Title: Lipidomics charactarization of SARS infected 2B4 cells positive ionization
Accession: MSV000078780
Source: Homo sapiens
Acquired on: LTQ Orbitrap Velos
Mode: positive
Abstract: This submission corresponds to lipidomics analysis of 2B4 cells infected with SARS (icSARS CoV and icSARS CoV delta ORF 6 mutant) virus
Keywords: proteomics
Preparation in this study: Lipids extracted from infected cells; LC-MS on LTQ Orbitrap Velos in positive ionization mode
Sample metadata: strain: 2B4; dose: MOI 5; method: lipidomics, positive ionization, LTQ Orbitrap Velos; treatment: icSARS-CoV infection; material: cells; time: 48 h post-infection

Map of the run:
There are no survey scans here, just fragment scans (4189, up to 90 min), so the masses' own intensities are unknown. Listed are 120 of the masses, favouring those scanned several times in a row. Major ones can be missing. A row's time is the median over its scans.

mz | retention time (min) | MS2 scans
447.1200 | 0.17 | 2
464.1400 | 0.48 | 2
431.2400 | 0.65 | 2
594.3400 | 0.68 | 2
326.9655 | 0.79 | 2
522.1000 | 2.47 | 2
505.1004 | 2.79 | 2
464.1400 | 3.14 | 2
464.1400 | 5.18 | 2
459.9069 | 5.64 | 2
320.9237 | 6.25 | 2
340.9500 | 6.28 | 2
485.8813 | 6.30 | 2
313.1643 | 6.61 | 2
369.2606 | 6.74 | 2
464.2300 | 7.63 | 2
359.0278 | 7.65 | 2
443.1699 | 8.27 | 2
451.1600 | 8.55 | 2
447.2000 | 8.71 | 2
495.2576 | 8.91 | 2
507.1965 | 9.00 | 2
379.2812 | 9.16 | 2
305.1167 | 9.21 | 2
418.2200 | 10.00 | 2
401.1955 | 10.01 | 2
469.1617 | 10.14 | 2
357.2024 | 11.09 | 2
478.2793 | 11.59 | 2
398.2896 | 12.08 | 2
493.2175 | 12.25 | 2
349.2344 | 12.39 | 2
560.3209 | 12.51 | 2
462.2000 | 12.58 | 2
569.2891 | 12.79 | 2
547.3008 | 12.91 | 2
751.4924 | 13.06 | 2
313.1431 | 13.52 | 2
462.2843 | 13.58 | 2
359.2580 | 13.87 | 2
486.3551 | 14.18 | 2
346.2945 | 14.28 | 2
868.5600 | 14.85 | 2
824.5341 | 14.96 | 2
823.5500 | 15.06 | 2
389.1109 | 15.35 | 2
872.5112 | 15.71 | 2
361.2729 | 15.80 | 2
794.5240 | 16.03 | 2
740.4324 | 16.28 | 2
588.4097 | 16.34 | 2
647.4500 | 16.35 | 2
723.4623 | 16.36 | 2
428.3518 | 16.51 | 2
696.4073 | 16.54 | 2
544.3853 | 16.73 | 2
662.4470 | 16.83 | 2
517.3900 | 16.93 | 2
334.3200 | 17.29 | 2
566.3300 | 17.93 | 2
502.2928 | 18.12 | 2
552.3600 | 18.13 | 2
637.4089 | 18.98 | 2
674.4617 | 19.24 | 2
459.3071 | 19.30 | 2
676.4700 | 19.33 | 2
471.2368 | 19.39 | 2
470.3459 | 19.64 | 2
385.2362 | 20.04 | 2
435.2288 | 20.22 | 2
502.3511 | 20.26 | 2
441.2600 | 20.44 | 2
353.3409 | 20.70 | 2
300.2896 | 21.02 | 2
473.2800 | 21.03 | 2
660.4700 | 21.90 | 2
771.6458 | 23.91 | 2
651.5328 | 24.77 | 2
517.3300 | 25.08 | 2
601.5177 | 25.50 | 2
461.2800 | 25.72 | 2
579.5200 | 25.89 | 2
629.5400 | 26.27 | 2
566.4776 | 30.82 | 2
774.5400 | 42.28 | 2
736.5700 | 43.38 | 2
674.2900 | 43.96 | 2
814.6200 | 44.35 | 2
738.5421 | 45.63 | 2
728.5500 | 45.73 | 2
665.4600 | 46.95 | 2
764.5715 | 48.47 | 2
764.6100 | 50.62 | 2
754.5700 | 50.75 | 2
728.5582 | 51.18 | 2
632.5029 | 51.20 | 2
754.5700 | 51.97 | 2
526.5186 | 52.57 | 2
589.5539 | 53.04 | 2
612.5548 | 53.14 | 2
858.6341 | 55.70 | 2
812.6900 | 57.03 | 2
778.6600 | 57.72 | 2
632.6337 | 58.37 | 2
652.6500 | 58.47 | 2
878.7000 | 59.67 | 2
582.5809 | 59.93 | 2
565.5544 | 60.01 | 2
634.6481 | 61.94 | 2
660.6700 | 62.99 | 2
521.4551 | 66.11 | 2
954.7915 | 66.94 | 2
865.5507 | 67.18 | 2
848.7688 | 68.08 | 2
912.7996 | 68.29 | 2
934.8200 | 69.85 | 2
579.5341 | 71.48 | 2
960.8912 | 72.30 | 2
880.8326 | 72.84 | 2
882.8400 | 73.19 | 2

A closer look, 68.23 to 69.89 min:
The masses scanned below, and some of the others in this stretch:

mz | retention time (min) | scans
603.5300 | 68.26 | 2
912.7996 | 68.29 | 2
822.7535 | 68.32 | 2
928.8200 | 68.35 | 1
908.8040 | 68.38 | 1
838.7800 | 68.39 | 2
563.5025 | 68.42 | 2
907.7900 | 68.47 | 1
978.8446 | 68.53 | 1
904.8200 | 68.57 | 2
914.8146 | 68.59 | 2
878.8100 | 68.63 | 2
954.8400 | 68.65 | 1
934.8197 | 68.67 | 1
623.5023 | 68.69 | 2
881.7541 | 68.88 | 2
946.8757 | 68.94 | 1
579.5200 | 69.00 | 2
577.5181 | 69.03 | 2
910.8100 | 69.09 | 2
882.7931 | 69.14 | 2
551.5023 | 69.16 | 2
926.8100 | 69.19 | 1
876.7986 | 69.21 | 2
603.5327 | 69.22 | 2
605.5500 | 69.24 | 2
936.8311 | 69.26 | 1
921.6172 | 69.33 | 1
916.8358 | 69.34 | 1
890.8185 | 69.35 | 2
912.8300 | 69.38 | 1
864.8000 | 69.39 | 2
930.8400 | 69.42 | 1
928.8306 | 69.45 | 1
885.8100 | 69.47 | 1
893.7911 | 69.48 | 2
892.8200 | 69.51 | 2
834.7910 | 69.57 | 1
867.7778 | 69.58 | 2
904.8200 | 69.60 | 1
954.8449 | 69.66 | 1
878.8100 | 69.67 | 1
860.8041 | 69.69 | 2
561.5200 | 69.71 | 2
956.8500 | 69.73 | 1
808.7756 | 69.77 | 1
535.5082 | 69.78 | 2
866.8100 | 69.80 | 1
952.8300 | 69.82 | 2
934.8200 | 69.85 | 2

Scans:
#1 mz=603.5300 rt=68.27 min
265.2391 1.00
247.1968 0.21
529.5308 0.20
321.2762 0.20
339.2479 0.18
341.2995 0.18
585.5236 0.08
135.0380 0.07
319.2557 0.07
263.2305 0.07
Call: Ion formula C39H71O4+; adduct and structure open. This scan alone may not settle the call. Much of the strong signal is not assigned to this ion.

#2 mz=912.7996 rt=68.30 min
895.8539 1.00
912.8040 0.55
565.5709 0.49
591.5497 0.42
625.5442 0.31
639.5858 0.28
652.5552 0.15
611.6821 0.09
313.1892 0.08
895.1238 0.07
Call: Tentative composition C58H106NO6+.

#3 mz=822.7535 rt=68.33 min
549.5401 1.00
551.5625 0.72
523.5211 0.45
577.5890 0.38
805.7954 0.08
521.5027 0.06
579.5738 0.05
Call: Tentative composition C51H100NO6+. This scan alone may not settle the call.

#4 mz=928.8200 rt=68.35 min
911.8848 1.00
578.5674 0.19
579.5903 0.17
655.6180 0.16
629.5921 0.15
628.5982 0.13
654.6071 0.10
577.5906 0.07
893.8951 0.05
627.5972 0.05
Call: Tentative composition C59H108NO6+. The selected precursor is its M+2 isotope peak.

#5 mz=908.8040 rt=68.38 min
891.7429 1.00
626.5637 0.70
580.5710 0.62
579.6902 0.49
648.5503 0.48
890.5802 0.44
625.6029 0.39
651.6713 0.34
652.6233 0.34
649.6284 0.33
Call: Tentative composition C59H106NO5+. This scan alone may not settle the call.

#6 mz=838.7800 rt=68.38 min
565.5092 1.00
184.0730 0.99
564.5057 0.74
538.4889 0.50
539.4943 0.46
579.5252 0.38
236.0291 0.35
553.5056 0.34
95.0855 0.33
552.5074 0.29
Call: By mass alone: 95.0855 C7H11+.

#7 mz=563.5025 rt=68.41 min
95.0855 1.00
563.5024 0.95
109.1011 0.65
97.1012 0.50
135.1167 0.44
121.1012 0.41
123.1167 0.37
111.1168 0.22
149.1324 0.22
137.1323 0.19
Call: Tentative composition C36H67O4+.
Peak assignments:
95.0855 = C7H11+
97.1012 = C7H13+
109.1011 = C8H13+
111.1168 = C8H15+
121.1012 = C9H13+
123.1167 = C9H15+
135.1167 = C10H15+
137.1323 = C10H17+
149.1324 = C11H17+
563.5024 = C36H67O4+ (precursor)

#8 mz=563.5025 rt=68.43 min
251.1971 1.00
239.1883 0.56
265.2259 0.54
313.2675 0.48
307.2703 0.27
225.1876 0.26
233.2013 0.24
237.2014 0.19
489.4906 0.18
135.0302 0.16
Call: Ion formula C36H67O4+; adduct and structure open. This scan alone may not settle the call. Much of the strong signal is not assigned to this ion.

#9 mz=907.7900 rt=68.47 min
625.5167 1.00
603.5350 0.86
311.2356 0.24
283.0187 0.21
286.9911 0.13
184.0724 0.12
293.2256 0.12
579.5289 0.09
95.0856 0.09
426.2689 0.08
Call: By mass alone: 95.0856 C7H11+.

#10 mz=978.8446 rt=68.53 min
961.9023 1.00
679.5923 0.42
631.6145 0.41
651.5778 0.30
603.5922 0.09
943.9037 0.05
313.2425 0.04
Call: Tentative composition C63H112NO6+. Confidence 0.74.
Peak assignments:
631.6145 = C46H79+
679.5923 = C45H77NO3+•

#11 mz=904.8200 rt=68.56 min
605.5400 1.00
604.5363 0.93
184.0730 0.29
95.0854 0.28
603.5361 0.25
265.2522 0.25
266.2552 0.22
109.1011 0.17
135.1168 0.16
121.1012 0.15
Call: Tentative composition C57H108NO6+. The selected precursor is its M+2 isotope peak. Confidence 0.84.

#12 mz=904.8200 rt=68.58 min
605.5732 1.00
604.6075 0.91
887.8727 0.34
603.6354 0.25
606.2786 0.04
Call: Ion formula C57H108NO6+; adduct and structure open. The selected precursor is its M+2 isotope peak.

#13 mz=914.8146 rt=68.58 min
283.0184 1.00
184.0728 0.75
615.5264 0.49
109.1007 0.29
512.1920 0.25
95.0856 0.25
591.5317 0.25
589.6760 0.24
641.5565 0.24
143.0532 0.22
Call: By mass alone: 109.1007 C8H13+, 95.0856 C7H11+.

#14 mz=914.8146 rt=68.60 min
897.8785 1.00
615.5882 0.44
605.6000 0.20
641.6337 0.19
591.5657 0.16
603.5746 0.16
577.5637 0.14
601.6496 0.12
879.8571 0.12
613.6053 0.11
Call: Tentative composition C58H108NO6+.

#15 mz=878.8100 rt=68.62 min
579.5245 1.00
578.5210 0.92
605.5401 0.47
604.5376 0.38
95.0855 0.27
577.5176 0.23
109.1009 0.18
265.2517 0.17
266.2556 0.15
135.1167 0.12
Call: By mass alone: 135.1167 C10H15+, 109.1009 C8H13+, 95.0855 C7H11+.

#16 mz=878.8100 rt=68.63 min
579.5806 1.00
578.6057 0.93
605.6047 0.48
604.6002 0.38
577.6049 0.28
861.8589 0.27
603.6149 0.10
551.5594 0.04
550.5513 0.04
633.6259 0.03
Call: Tentative composition C55H106NO6+. The selected precursor is its M+2 isotope peak.

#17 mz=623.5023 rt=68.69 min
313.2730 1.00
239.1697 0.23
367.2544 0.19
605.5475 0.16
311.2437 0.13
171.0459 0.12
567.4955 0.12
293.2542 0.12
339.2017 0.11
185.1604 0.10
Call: Ion formula C41H67O4+; adduct and structure open. This scan alone may not settle the call.

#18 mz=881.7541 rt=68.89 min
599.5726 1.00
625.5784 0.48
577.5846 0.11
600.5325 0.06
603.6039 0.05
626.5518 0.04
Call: Ion C55H102NaO6+, likely [M+Na]+ of C55H102O6; structure open. Confidence 0.91. Likely class: Glycerolipids. This scan alone may not settle the call.
Peak assignments:
625.5784 = C39H77O5+

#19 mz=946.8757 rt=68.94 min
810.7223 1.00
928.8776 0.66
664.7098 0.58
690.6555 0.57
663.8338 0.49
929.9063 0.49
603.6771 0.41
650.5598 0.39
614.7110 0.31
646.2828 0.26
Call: Tentative composition C60H116NO6+.

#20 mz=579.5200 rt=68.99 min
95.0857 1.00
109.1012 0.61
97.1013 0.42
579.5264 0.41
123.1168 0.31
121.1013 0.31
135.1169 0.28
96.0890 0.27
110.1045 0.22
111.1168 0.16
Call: By mass alone: 135.1169 C10H15+, 123.1168 C9H15+, 121.1013 C9H13+, 111.1168 C8H15+, 109.1012 C8H13+, 97.1013 C7H13+, 95.0857 C7H11+.

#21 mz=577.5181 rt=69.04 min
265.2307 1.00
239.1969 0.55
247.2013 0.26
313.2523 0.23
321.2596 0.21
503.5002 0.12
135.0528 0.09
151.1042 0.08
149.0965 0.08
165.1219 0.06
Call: Ion formula C37H69O4+; adduct and structure open. This scan alone may not settle the call. Much of the strong signal is not assigned to this ion.

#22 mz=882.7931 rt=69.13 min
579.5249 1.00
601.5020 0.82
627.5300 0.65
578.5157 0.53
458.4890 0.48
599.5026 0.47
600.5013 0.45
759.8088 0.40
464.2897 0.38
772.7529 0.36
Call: Tentative composition C57H104NO5+. This scan alone may not settle the call.

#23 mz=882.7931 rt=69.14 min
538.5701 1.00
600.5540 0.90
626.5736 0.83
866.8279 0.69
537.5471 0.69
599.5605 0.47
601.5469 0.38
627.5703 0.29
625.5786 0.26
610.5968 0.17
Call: Tentative composition C57H104NO5+. This scan alone may not settle the call. Confidence 0.69.
Peak assignments:
599.5605 = C37H75O5+
600.5540 = C36H74NO5+
626.5736 = C38H76NO5+
627.5703 = C42H75O3+

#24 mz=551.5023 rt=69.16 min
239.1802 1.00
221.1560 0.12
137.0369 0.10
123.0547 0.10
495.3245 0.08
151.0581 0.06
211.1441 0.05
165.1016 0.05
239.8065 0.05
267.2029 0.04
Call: Ion formula C35H67O4+; adduct and structure open. Confidence 0.98. Likely class: Glycerolipids. This scan alone may not settle the call.
Peak assignments:
239.1802 = C18H23+

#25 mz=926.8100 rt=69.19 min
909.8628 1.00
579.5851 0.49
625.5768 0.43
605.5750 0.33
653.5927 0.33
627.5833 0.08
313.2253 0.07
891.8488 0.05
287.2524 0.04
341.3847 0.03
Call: Tentative composition C59H108NO6+. This scan alone may not settle the call. Confidence 0.82.
Peak assignments:
579.5851 = C42H75+
625.5768 = C39H77O5+

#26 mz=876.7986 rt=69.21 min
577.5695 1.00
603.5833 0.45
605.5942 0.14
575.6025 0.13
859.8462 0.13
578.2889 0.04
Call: Ion formula C55H106NO6+; adduct and structure open. This scan alone may not settle the call.

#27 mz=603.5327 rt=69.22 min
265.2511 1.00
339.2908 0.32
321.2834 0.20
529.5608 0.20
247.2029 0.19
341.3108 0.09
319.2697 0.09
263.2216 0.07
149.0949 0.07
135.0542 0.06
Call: Tentative composition C39H71O4+. Confidence 0.82.
Peak assignments:
263.2216 = C14H31O4+
265.2511 = C18H33O+
339.2908 = C21H39O3+

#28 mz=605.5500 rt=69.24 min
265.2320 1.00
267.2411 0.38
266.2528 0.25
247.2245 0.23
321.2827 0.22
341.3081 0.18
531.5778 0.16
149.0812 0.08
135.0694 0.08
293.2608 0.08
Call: Ion formula C39H73O4+; adduct and structure open. This scan alone may not settle the call.

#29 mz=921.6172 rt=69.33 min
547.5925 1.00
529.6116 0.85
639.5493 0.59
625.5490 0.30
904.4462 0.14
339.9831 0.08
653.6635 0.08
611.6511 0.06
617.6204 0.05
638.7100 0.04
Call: Tentative composition C52H86N2NaO10+. Confidence 0.53.
Peak assignments:
547.5925 = C37H75N2+
611.6511 = C44H83+

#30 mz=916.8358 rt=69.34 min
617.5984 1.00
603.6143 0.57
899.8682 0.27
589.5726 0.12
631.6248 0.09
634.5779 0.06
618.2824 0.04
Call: Ion formula C58H110NO6+; adduct and structure open. This scan alone may not settle the call.

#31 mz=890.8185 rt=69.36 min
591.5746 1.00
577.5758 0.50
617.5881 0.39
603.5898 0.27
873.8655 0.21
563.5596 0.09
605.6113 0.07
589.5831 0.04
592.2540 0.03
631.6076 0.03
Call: Tentative composition C56H108NO6+. This scan alone may not settle the call.

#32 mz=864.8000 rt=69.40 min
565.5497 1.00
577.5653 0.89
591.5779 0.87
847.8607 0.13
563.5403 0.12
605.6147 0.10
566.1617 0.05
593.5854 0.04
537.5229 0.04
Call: Tentative composition C54H106NO6+.

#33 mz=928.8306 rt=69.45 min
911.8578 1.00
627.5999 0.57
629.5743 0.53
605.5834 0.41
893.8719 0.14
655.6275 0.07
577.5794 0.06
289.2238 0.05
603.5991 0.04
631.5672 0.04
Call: Tentative composition C59H110NO6+.

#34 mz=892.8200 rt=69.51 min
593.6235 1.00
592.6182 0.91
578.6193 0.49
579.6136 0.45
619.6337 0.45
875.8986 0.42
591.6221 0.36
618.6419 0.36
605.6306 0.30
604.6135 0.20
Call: Tentative composition C56H108NO6+. The selected precursor is its M+2 isotope peak.

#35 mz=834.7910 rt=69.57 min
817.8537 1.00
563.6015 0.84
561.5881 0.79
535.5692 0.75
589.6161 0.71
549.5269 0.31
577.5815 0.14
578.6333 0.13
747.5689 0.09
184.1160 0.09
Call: Tentative composition C53H104NO5+. This scan alone may not settle the call. Confidence 0.75.

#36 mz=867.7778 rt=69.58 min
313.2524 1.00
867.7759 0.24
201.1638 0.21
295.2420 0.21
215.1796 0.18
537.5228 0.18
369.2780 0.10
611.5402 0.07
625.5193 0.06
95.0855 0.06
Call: Tentative composition C57H103O5+. This scan alone may not settle the call. Confidence 0.79.
Peak assignments:
95.0855 = C7H11+
201.1638 = C15H21+
215.1796 = C16H23+
295.2420 = C22H31+
313.2524 = C22H33O+
369.2780 = C25H37O2+
537.5228 = C35H69O3+
611.5402 = C41H71O3+
625.5193 = C41H69O4+
867.7759 = C57H103O5+ (precursor)

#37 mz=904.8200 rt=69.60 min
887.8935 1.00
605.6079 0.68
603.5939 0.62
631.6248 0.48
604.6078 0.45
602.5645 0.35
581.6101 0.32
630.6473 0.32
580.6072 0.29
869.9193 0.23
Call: Tentative composition C57H108NO6+. The selected precursor is its M+2 isotope peak.

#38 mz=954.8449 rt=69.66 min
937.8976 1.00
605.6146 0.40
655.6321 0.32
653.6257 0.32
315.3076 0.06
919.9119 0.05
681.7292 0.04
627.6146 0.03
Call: Tentative composition C61H112NO6+.

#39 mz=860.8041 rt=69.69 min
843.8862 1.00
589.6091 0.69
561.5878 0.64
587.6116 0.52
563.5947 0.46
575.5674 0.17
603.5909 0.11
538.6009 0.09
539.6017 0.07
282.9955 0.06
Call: Tentative composition C55H106NO5+. This scan alone may not settle the call.

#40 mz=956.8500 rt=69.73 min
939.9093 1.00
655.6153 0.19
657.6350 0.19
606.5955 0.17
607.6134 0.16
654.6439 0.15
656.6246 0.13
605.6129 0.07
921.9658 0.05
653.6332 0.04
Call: Tentative composition C61H112NO6+. The selected precursor is its M+2 isotope peak.

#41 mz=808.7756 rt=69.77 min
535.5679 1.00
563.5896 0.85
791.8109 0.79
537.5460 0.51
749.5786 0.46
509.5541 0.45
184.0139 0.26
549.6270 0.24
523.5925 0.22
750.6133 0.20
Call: Tentative composition C51H102NO5+.

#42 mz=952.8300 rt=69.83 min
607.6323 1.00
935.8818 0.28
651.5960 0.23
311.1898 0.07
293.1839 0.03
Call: Tentative composition C61H110NO6+. Much of the strong signal is not assigned to this ion.

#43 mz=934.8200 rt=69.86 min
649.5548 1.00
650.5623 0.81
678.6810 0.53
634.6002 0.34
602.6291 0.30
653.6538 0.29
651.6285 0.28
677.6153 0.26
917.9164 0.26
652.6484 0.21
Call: Tentative composition C61H108NO5+. Another ion of the same compound would help confirm this.

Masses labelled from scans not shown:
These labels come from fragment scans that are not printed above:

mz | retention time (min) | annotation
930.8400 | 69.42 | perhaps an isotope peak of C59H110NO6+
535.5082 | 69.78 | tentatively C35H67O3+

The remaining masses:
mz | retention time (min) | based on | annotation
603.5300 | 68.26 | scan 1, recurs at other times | probably C39H71O4+ (the spectrum may be mixed) (perhaps background, or a peak's tail)
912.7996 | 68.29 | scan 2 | tentatively C58H106NO6+
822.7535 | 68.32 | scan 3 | tentatively C51H100NO6+
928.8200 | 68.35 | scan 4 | perhaps an isotope peak of C59H108NO6+
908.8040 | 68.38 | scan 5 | tentatively C59H106NO5+
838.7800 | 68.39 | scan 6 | not assigned
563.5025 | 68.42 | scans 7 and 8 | tentatively C36H67O4+
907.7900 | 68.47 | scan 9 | not assigned
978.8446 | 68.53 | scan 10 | tentatively C63H112NO6+
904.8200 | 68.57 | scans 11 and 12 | perhaps an isotope peak of C57H108NO6+
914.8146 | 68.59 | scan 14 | tentatively C58H108NO6+
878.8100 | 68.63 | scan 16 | perhaps an isotope peak of C55H106NO6+
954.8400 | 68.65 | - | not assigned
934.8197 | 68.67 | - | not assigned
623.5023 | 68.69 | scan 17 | probably C41H67O4+
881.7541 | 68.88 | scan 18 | probably C55H102O6 [M+Na]+
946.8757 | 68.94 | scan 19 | tentatively C60H116NO6+
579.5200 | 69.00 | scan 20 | not assigned
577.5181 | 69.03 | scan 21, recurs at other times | probably C37H69O4+ (the spectrum may be mixed) (perhaps background, or a peak's tail)
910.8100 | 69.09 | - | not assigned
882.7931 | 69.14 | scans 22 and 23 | tentatively C57H104NO5+
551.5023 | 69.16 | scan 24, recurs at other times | probably C35H67O4+ (perhaps background, or a peak's tail)
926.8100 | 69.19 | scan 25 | tentatively C59H108NO6+
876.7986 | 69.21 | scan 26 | probably C55H106NO6+
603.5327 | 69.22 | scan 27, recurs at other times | tentatively C39H71O4+ (perhaps background, or a peak's tail)
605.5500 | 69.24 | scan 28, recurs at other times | probably C39H73O4+ (perhaps background, or a peak's tail)
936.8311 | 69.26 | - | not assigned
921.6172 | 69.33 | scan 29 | tentatively C52H86N2NaO10+
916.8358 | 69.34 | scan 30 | probably C58H110NO6+
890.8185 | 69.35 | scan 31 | tentatively C56H108NO6+
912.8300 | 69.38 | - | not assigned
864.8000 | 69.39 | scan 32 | tentatively C54H106NO6+
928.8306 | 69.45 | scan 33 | tentatively C59H110NO6+
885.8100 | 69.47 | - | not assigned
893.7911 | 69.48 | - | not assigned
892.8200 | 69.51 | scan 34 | perhaps an isotope peak of C56H108NO6+
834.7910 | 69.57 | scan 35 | tentatively C53H104NO5+
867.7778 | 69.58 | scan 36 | tentatively C57H103O5+
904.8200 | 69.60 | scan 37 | perhaps an isotope peak of C57H108NO6+
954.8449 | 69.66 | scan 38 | tentatively C61H112NO6+
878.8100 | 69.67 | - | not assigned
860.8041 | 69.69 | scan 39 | tentatively C55H106NO5+
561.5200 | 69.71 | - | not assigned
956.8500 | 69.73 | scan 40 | perhaps an isotope peak of C61H112NO6+
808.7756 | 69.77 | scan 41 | tentatively C51H102NO5+
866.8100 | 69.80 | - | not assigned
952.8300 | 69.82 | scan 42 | tentatively C61H110NO6+ (the spectrum may be mixed)
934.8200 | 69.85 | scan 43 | tentatively C61H108NO5+